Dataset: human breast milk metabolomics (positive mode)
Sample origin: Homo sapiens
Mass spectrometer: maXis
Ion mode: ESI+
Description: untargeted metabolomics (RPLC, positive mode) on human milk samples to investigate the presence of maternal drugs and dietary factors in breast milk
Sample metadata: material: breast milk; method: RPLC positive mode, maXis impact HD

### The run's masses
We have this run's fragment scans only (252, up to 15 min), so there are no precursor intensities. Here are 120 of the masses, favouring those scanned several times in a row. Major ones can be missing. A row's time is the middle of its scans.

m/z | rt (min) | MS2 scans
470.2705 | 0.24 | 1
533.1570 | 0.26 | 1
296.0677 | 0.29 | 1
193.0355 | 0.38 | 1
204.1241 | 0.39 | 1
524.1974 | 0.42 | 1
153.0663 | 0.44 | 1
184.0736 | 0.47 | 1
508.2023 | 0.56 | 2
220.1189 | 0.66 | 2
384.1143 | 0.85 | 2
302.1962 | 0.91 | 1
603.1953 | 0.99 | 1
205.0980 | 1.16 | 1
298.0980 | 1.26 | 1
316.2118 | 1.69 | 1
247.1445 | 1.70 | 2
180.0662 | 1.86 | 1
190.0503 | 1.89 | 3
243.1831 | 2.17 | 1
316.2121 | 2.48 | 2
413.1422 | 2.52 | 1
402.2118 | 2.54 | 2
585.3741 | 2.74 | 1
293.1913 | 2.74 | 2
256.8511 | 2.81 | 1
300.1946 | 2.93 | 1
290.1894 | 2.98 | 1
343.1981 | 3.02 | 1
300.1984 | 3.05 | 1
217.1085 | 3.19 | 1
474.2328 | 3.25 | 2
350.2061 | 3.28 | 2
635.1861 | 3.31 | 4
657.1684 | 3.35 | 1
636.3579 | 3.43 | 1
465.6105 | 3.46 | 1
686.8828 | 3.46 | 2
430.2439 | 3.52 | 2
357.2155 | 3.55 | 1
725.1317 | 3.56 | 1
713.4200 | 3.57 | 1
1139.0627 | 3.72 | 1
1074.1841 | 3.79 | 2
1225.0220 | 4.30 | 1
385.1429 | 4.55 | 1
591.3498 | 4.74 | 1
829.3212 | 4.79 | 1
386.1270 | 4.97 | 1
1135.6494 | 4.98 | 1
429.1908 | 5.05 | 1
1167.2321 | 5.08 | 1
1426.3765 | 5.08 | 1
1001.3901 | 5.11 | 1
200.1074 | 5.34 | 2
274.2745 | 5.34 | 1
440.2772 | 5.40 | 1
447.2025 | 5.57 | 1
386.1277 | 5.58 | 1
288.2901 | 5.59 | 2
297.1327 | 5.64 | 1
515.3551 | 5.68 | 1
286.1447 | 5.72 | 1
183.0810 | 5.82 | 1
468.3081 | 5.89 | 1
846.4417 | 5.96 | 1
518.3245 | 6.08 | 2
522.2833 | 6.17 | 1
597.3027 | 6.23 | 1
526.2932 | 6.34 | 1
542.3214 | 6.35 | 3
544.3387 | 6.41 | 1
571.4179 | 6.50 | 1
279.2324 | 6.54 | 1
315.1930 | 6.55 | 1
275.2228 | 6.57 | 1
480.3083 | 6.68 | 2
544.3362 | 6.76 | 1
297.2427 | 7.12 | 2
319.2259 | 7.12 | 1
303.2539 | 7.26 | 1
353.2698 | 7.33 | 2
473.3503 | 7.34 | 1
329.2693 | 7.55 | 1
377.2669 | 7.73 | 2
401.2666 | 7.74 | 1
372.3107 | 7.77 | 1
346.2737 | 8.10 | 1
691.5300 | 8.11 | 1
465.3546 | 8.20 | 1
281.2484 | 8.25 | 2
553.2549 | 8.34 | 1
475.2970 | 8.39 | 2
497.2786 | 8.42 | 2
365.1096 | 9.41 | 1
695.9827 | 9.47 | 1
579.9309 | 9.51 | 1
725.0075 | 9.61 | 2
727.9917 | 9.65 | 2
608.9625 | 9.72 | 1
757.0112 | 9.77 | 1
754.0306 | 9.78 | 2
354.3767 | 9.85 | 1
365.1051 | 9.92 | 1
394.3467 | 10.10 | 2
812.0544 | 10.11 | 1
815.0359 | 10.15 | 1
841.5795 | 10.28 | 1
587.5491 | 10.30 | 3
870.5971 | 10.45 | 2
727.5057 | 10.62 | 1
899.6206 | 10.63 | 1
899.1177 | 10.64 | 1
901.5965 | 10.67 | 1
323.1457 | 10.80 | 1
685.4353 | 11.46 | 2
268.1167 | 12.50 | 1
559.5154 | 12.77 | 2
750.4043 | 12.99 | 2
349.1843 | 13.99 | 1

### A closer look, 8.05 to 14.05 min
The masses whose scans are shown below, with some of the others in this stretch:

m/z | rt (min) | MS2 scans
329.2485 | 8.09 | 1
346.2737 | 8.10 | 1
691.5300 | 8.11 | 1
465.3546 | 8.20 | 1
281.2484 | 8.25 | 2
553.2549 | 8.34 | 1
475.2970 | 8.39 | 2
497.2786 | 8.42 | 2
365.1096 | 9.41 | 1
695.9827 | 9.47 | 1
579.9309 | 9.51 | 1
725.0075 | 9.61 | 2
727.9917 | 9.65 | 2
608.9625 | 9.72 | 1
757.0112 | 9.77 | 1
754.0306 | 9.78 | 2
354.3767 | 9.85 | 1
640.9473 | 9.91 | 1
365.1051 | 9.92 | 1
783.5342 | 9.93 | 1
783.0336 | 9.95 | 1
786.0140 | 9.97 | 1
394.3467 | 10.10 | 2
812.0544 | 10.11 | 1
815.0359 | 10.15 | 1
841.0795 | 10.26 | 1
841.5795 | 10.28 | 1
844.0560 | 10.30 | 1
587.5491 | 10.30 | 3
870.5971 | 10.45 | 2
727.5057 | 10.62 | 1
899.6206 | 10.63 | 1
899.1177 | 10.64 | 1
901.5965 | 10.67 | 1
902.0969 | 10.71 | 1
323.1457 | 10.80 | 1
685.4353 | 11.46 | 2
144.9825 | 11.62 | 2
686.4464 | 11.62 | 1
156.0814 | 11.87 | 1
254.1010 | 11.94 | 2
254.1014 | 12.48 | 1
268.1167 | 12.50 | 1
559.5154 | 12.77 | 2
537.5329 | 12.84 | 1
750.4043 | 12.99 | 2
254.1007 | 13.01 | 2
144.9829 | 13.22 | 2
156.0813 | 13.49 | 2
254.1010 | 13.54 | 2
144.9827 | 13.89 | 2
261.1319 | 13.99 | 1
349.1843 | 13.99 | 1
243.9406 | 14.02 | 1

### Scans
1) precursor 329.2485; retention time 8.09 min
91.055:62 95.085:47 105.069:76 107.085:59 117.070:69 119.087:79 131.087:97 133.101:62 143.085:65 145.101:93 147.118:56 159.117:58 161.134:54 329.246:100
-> Tentative: FA 22:6 (C22H32O2, [M+H]+).
Peaks:
- 329.246 C22H33O2+ precursor
- 161.134 C12H17+ (loss of C10H16O2)
- 159.117 C12H15+ (loss of C10H18O2)
- 147.118 C11H15+ (loss of C11H18O2)
- 145.101 C11H13+ (loss of C11H20O2)
- 143.085 C11H11+ (loss of C11H22O2)
- 133.101 C10H13+ (loss of C12H20O2)
- 131.087 C10H11+ (loss of C12H22O2)
- 119.087 C9H11+
- 117.070 C9H9+
- 107.085 C8H11+
- 105.069 C8H9+
- 95.085 C7H11+
- 91.055 C7H7+

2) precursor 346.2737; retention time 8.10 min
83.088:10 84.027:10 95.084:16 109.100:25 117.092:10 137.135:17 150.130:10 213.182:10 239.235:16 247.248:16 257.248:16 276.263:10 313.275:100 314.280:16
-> Best ion formula, uncertain: C22H36NO2+.

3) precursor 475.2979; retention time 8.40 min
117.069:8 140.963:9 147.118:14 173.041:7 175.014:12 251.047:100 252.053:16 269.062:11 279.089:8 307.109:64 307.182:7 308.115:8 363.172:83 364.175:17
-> Tentatively bis(2,4-ditert-butylphenyl) hydrogen phosphate, CC(C)(C)c1ccc(OP(=O)(O)Oc2ccc(C(C)(C)C)cc2C(C)(C)C)c(C(C)(C)C)c1 (C28H43O4P, [M+H]+). Likely class: Organic phosphoric acids and derivatives. This scan alone may not settle the call.
Possible structures for C28H43O4P [M+H]+ (probability):
- 0.53 bis(2,4-ditert-butylphenyl) hydrogen phosphate, CC(C)(C)c1ccc(OP(=O)(O)Oc2ccc(C(C)(C)C)cc2C(C)(C)C)c(C(C)(C)C)c1
- 0.47 other
Peaks:
- 363.172 C20H28O4P+ (loss of C8H16)
- 307.109 C16H20O4P+ (loss of C12H24)
- 251.047 C12H12O4P+
- 175.014 C6H8O4P+
- 147.118 C11H15+
- 117.069 C9H9+

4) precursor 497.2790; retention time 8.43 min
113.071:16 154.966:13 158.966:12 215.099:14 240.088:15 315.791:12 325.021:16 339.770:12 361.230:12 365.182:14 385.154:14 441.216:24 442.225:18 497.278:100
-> Elutes with scan 3, and together they fit one molecule, C28H43O4P, as [M+H]+ there and [M+Na]+ here. Without that clue: Best ion formula, uncertain: C30H38N2NaO3+. This ion alone may not settle the call.

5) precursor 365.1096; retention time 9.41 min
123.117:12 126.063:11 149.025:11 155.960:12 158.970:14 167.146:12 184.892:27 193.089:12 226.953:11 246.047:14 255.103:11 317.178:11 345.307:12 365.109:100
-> Unknown.

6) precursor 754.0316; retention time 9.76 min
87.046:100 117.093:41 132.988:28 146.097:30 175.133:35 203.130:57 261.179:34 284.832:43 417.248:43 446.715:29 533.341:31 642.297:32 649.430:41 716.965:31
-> Small ions: 146.097 C10H12N+, 117.093 C6H13O2+, 87.046 C4H7O2+.

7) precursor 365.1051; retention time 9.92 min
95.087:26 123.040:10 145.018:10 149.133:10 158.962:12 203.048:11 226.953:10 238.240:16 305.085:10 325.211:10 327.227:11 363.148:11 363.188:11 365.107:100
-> Best ion formula, uncertain: C12H22NaO11+. This scan alone may not settle the call.

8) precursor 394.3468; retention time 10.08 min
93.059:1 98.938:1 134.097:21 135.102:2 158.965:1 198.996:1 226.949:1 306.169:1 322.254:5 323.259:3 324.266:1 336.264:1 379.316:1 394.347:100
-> Ion C28H44N+, likely [M+H]+ of C28H43N; structure open. This scan alone may not settle the call.
Peaks:
- 394.347 C28H44N+ precursor
- 322.254 C23H32N+ (loss of C5H12)
- 134.097 C9H12N+

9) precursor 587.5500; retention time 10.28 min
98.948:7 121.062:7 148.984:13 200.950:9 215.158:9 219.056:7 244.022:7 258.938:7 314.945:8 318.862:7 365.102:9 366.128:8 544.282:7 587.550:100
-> Ion formula C36H72N2NaO2+; adduct and structure open. This ion alone may not settle the call.

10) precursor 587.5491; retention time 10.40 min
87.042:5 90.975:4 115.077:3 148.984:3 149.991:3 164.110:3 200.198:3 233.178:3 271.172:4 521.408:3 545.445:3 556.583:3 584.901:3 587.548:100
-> Ion formula C36H72N2NaO2+; adduct and structure open. This ion alone may not settle the call.

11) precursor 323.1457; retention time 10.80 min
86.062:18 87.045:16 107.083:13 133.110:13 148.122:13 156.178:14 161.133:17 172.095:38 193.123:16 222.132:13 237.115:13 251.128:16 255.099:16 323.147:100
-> Small ions: 161.133 C12H17+, 87.045 C4H7O2+, 86.062 C4H8NO+.

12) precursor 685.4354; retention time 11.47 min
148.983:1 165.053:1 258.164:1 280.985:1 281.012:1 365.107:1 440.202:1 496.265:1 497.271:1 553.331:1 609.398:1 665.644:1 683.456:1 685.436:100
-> Best ion formula, uncertain: C42H63NaO4P+. This ion alone may not settle the call.

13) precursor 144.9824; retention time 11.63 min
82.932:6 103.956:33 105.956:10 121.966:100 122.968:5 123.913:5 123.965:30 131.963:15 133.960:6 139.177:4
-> Likely inorganic or metal-containing ion.

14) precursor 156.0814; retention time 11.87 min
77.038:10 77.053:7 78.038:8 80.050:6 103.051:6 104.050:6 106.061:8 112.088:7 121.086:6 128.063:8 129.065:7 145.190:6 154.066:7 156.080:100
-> Best ion formula, uncertain: C11H10N+.

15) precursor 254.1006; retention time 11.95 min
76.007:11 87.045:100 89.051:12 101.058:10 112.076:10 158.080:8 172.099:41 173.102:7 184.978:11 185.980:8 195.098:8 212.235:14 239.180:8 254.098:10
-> Ion C10H17NNaO5+, likely [M+Na]+ of C10H17NO5; structure open. This scan alone may not settle the call.
Possible structures for C10H17NO5 [M+Na]+ (probability):
- 0.37 2-[acetyl(2-acetyloxyethyl)amino]ethyl acetate, CC(=O)OCCN(CCOC(C)=O)C(C)=O
- 0.63 other
Peaks:
- 254.098 C10H17NNaO5+ precursor
- 195.098 C9H16NaO3+ (loss of CHNO2)
- 172.099 C8H14NO3+ (loss of C2H3NaO2)
- 112.076 C6H10NO+ (loss of C4H7NaO4)
- 87.045 C4H7O2+ (loss of C6H10NNaO3)

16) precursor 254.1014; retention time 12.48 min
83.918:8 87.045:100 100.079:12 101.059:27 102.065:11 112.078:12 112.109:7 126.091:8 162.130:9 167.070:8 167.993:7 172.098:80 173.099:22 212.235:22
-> Tentatively 2-[acetyl(2-acetyloxyethyl)amino]ethyl acetate, CC(=O)OCCN(CCOC(C)=O)C(C)=O (C10H17NO5, [M+Na]+). This scan alone may not settle the call.
Possible structures for C10H17NO5 [M+Na]+ (probability):
- 0.59 2-[acetyl(2-acetyloxyethyl)amino]ethyl acetate, CC(=O)OCCN(CCOC(C)=O)C(C)=O
- 0.41 other
Peaks:
- 172.098 C8H14NO3+ (loss of C2H3NaO2)
- 112.078 C6H10NO+ (loss of C4H7NaO4)
- 101.059 C5H9O2+ (loss of C5H8NNaO3)
- 87.045 C4H7O2+ (loss of C6H10NNaO3)

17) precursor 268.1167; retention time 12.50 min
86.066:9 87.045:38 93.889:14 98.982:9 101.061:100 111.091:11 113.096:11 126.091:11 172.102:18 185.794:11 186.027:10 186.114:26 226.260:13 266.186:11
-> Ranked ion formulas (unconfirmed): C13H18NO5+ 0.19. Small ions: 87.045 C4H7O2+.

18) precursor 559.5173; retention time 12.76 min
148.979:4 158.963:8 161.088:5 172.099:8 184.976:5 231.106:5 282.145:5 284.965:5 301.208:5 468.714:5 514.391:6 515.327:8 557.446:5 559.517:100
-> Best ion formula, uncertain: C34H68N2NaO2+. This ion alone may not settle the call.

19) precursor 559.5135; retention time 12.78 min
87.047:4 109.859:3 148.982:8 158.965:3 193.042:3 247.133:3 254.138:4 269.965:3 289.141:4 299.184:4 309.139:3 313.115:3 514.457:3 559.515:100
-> Best ion formula, uncertain: C34H68N2NaO2+. This ion alone may not settle the call.

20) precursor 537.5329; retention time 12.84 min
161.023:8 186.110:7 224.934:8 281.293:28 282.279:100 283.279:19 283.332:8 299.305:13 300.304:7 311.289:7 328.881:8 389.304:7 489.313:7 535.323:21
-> Best ion formula, uncertain: C34H69N2O2+. This scan alone may not settle the call.
Possible structures for C34H68N2O2 [M+H]+ (probability):
- 0.24 N-[2-(hexadecanoylamino)ethyl]hexadecanamide, CCCCCCCCCCCCCCCC(=O)NCCNC(=O)CCCCCCCCCCCCCCC
- 0.03 2-hexyl-N-[2-(2-hexyldecanoylamino)ethyl]decanamide, CCCCCCCCC(CCCCCC)C(=O)NCCNC(=O)C(CCCCCC)CCCCCCCC
- 0.73 other
Peaks:
- 299.305 C18H39N2O+
- 282.279 C18H36NO+
- 281.293 C18H37N2+

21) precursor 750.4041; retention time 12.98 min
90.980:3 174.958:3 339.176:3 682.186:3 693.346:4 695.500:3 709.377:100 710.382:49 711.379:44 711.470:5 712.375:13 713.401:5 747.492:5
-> Ranked ion formulas (unconfirmed): C32H65NO16P+ 0.11.

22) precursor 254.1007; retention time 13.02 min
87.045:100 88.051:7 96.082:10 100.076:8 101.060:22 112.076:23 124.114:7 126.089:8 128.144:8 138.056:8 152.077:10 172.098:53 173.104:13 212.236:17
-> Tentatively 2-[acetyl(2-acetyloxyethyl)amino]ethyl acetate, CC(=O)OCCN(CCOC(C)=O)C(C)=O (C10H17NO5, [M+Na]+). This scan alone may not settle the call.
Possible structures for C10H17NO5 [M+Na]+ (probability):
- 0.59 2-[acetyl(2-acetyloxyethyl)amino]ethyl acetate, CC(=O)OCCN(CCOC(C)=O)C(C)=O
- 0.41 other
Peaks:
- 172.098 C8H14NO3+ (loss of C2H3NaO2)
- 138.056 C7H8NO2+
- 126.089 C5H13NNaO+ (loss of C5H4O4)
- 112.076 C6H10NO+ (loss of C4H7NaO4)
- 101.060 C5H9O2+ (loss of C5H8NNaO3)
- 100.076 C5H10NO+ (loss of C5H7NaO4)
- 96.082 C6H10N+ (loss of C4H7NaO5)
- 87.045 C4H7O2+ (loss of C6H10NNaO3)

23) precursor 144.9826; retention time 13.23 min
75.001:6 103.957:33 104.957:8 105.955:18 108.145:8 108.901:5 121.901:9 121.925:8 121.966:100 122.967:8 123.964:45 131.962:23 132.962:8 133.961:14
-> Likely inorganic or metal-containing ion.

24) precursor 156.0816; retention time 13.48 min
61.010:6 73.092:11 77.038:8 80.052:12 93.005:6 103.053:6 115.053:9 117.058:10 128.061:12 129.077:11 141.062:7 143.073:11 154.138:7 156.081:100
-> Best ion formula, uncertain: C11H10N+. This scan alone may not settle the call.

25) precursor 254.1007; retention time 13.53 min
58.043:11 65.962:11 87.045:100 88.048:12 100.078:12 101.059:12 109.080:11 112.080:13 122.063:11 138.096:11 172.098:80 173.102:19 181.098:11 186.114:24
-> Ion C10H17NNaO5+, likely [M+Na]+ of C10H17NO5; structure open. Likely class: Carboxylic acids and derivatives. This scan alone may not settle the call.
Possible structures for C10H17NO5 [M+Na]+ (probability):
- 0.37 2-[acetyl(2-acetyloxyethyl)amino]ethyl acetate, CC(=O)OCCN(CCOC(C)=O)C(C)=O
- 0.63 other
Peaks:
- 186.114 C9H16NO3+ (loss of CHNaO2)
- 172.098 C8H14NO3+ (loss of C2H3NaO2)
- 101.059 C5H9O2+ (loss of C5H8NNaO3)
- 87.045 C4H7O2+ (loss of C6H10NNaO3)

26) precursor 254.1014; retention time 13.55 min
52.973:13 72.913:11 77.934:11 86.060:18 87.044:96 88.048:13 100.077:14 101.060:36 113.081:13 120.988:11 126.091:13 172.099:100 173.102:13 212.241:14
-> Ion C10H17NNaO5+, likely [M+Na]+ of C10H17NO5; structure open. Likely class: Carboxylic acids and derivatives. This scan alone may not settle the call.
Possible structures for C10H17NO5 [M+Na]+ (probability):
- 0.37 2-[acetyl(2-acetyloxyethyl)amino]ethyl acetate, CC(=O)OCCN(CCOC(C)=O)C(C)=O
- 0.63 other
Peaks:
- 172.099 C8H14NO3+ (loss of C2H3NaO2)
- 126.091 C7H12NO+ (loss of C3H5NaO4)
- 101.060 C5H9O2+ (loss of C5H8NNaO3)
- 100.077 C5H10NO+ (loss of C5H7NaO4)
- 87.044 C4H7O2+ (loss of C6H10NNaO3)
- 86.060 C4H8NO+ (loss of C6H9NaO4)

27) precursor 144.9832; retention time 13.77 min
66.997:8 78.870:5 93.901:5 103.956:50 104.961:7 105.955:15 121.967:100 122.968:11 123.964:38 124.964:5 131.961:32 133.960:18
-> Likely inorganic or metal-containing ion.

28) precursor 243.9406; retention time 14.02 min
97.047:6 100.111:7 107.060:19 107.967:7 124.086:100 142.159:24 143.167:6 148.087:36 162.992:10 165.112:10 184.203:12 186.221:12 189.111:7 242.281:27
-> No annotation.

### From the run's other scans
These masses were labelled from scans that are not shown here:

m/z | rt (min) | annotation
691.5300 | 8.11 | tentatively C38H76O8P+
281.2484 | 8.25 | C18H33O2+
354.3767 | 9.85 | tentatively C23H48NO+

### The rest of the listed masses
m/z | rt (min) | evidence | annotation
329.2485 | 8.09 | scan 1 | tentatively FA 22:6 or an isomer, C22H32O2 [M+H]+
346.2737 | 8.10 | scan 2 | tentatively C22H36NO2+
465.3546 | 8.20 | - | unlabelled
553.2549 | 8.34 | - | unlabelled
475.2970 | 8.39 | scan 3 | tentatively bis(2,4-ditert-butylphenyl) hydrogen phosphate, C28H43O4P [M+H]+, usually a lab contaminant
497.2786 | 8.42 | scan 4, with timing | tentatively C30H38N2NaO3+, though it may just be [M+Na]+ of the molecule that gives 475.2970 (C28H43O4P), usually a lab contaminant
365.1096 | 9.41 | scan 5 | unlabelled
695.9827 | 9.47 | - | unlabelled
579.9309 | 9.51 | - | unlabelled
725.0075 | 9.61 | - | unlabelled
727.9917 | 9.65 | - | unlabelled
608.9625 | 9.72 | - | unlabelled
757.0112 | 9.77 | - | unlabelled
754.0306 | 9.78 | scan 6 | unlabelled
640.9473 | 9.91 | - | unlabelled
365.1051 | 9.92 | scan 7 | tentatively C12H22NaO11+
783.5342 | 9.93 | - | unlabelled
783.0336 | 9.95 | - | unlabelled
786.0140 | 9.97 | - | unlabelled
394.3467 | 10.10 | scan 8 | probably C28H43N [M+H]+
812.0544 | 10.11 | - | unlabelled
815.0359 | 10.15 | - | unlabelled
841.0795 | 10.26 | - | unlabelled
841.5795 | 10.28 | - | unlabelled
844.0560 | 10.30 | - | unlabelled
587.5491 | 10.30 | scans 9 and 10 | probably C36H72N2NaO2+
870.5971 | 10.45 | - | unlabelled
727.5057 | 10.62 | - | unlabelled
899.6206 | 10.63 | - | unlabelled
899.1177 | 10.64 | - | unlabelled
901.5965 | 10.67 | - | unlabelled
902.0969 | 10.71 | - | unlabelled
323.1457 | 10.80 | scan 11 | unlabelled
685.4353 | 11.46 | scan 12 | tentatively C42H63NaO4P+
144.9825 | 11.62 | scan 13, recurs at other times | probably an inorganic or metal-containing ion (perhaps background, or a peak's tail)
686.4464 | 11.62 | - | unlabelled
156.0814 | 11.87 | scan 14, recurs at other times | tentatively C11H10N+ (perhaps background, or a peak's tail)
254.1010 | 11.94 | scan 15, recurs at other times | probably C10H17NO5 [M+Na]+ (perhaps background, or a peak's tail)
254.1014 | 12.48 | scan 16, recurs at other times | tentatively 2-[acetyl(2-acetyloxyethyl)amino]ethyl acetate, C10H17NO5 [M+Na]+, usually a lab contaminant (perhaps background, or a peak's tail)
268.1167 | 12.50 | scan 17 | unlabelled
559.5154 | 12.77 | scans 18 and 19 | tentatively C34H68N2NaO2+
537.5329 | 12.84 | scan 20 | tentatively C34H69N2O2+
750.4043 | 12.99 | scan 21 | unlabelled
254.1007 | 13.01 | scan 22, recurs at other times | tentatively 2-[acetyl(2-acetyloxyethyl)amino]ethyl acetate, C10H17NO5 [M+Na]+, usually a lab contaminant (perhaps background, or a peak's tail)
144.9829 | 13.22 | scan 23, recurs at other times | probably an inorganic or metal-containing ion (perhaps background, or a peak's tail)
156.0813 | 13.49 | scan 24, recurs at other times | tentatively C11H10N+ (perhaps background, or a peak's tail)
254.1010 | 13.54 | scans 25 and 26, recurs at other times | probably C10H17NO5 [M+Na]+ (perhaps background, or a peak's tail)
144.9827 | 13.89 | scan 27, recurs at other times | probably an inorganic or metal-containing ion (perhaps background, or a peak's tail)
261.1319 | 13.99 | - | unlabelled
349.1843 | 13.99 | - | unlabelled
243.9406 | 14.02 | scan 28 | unlabelled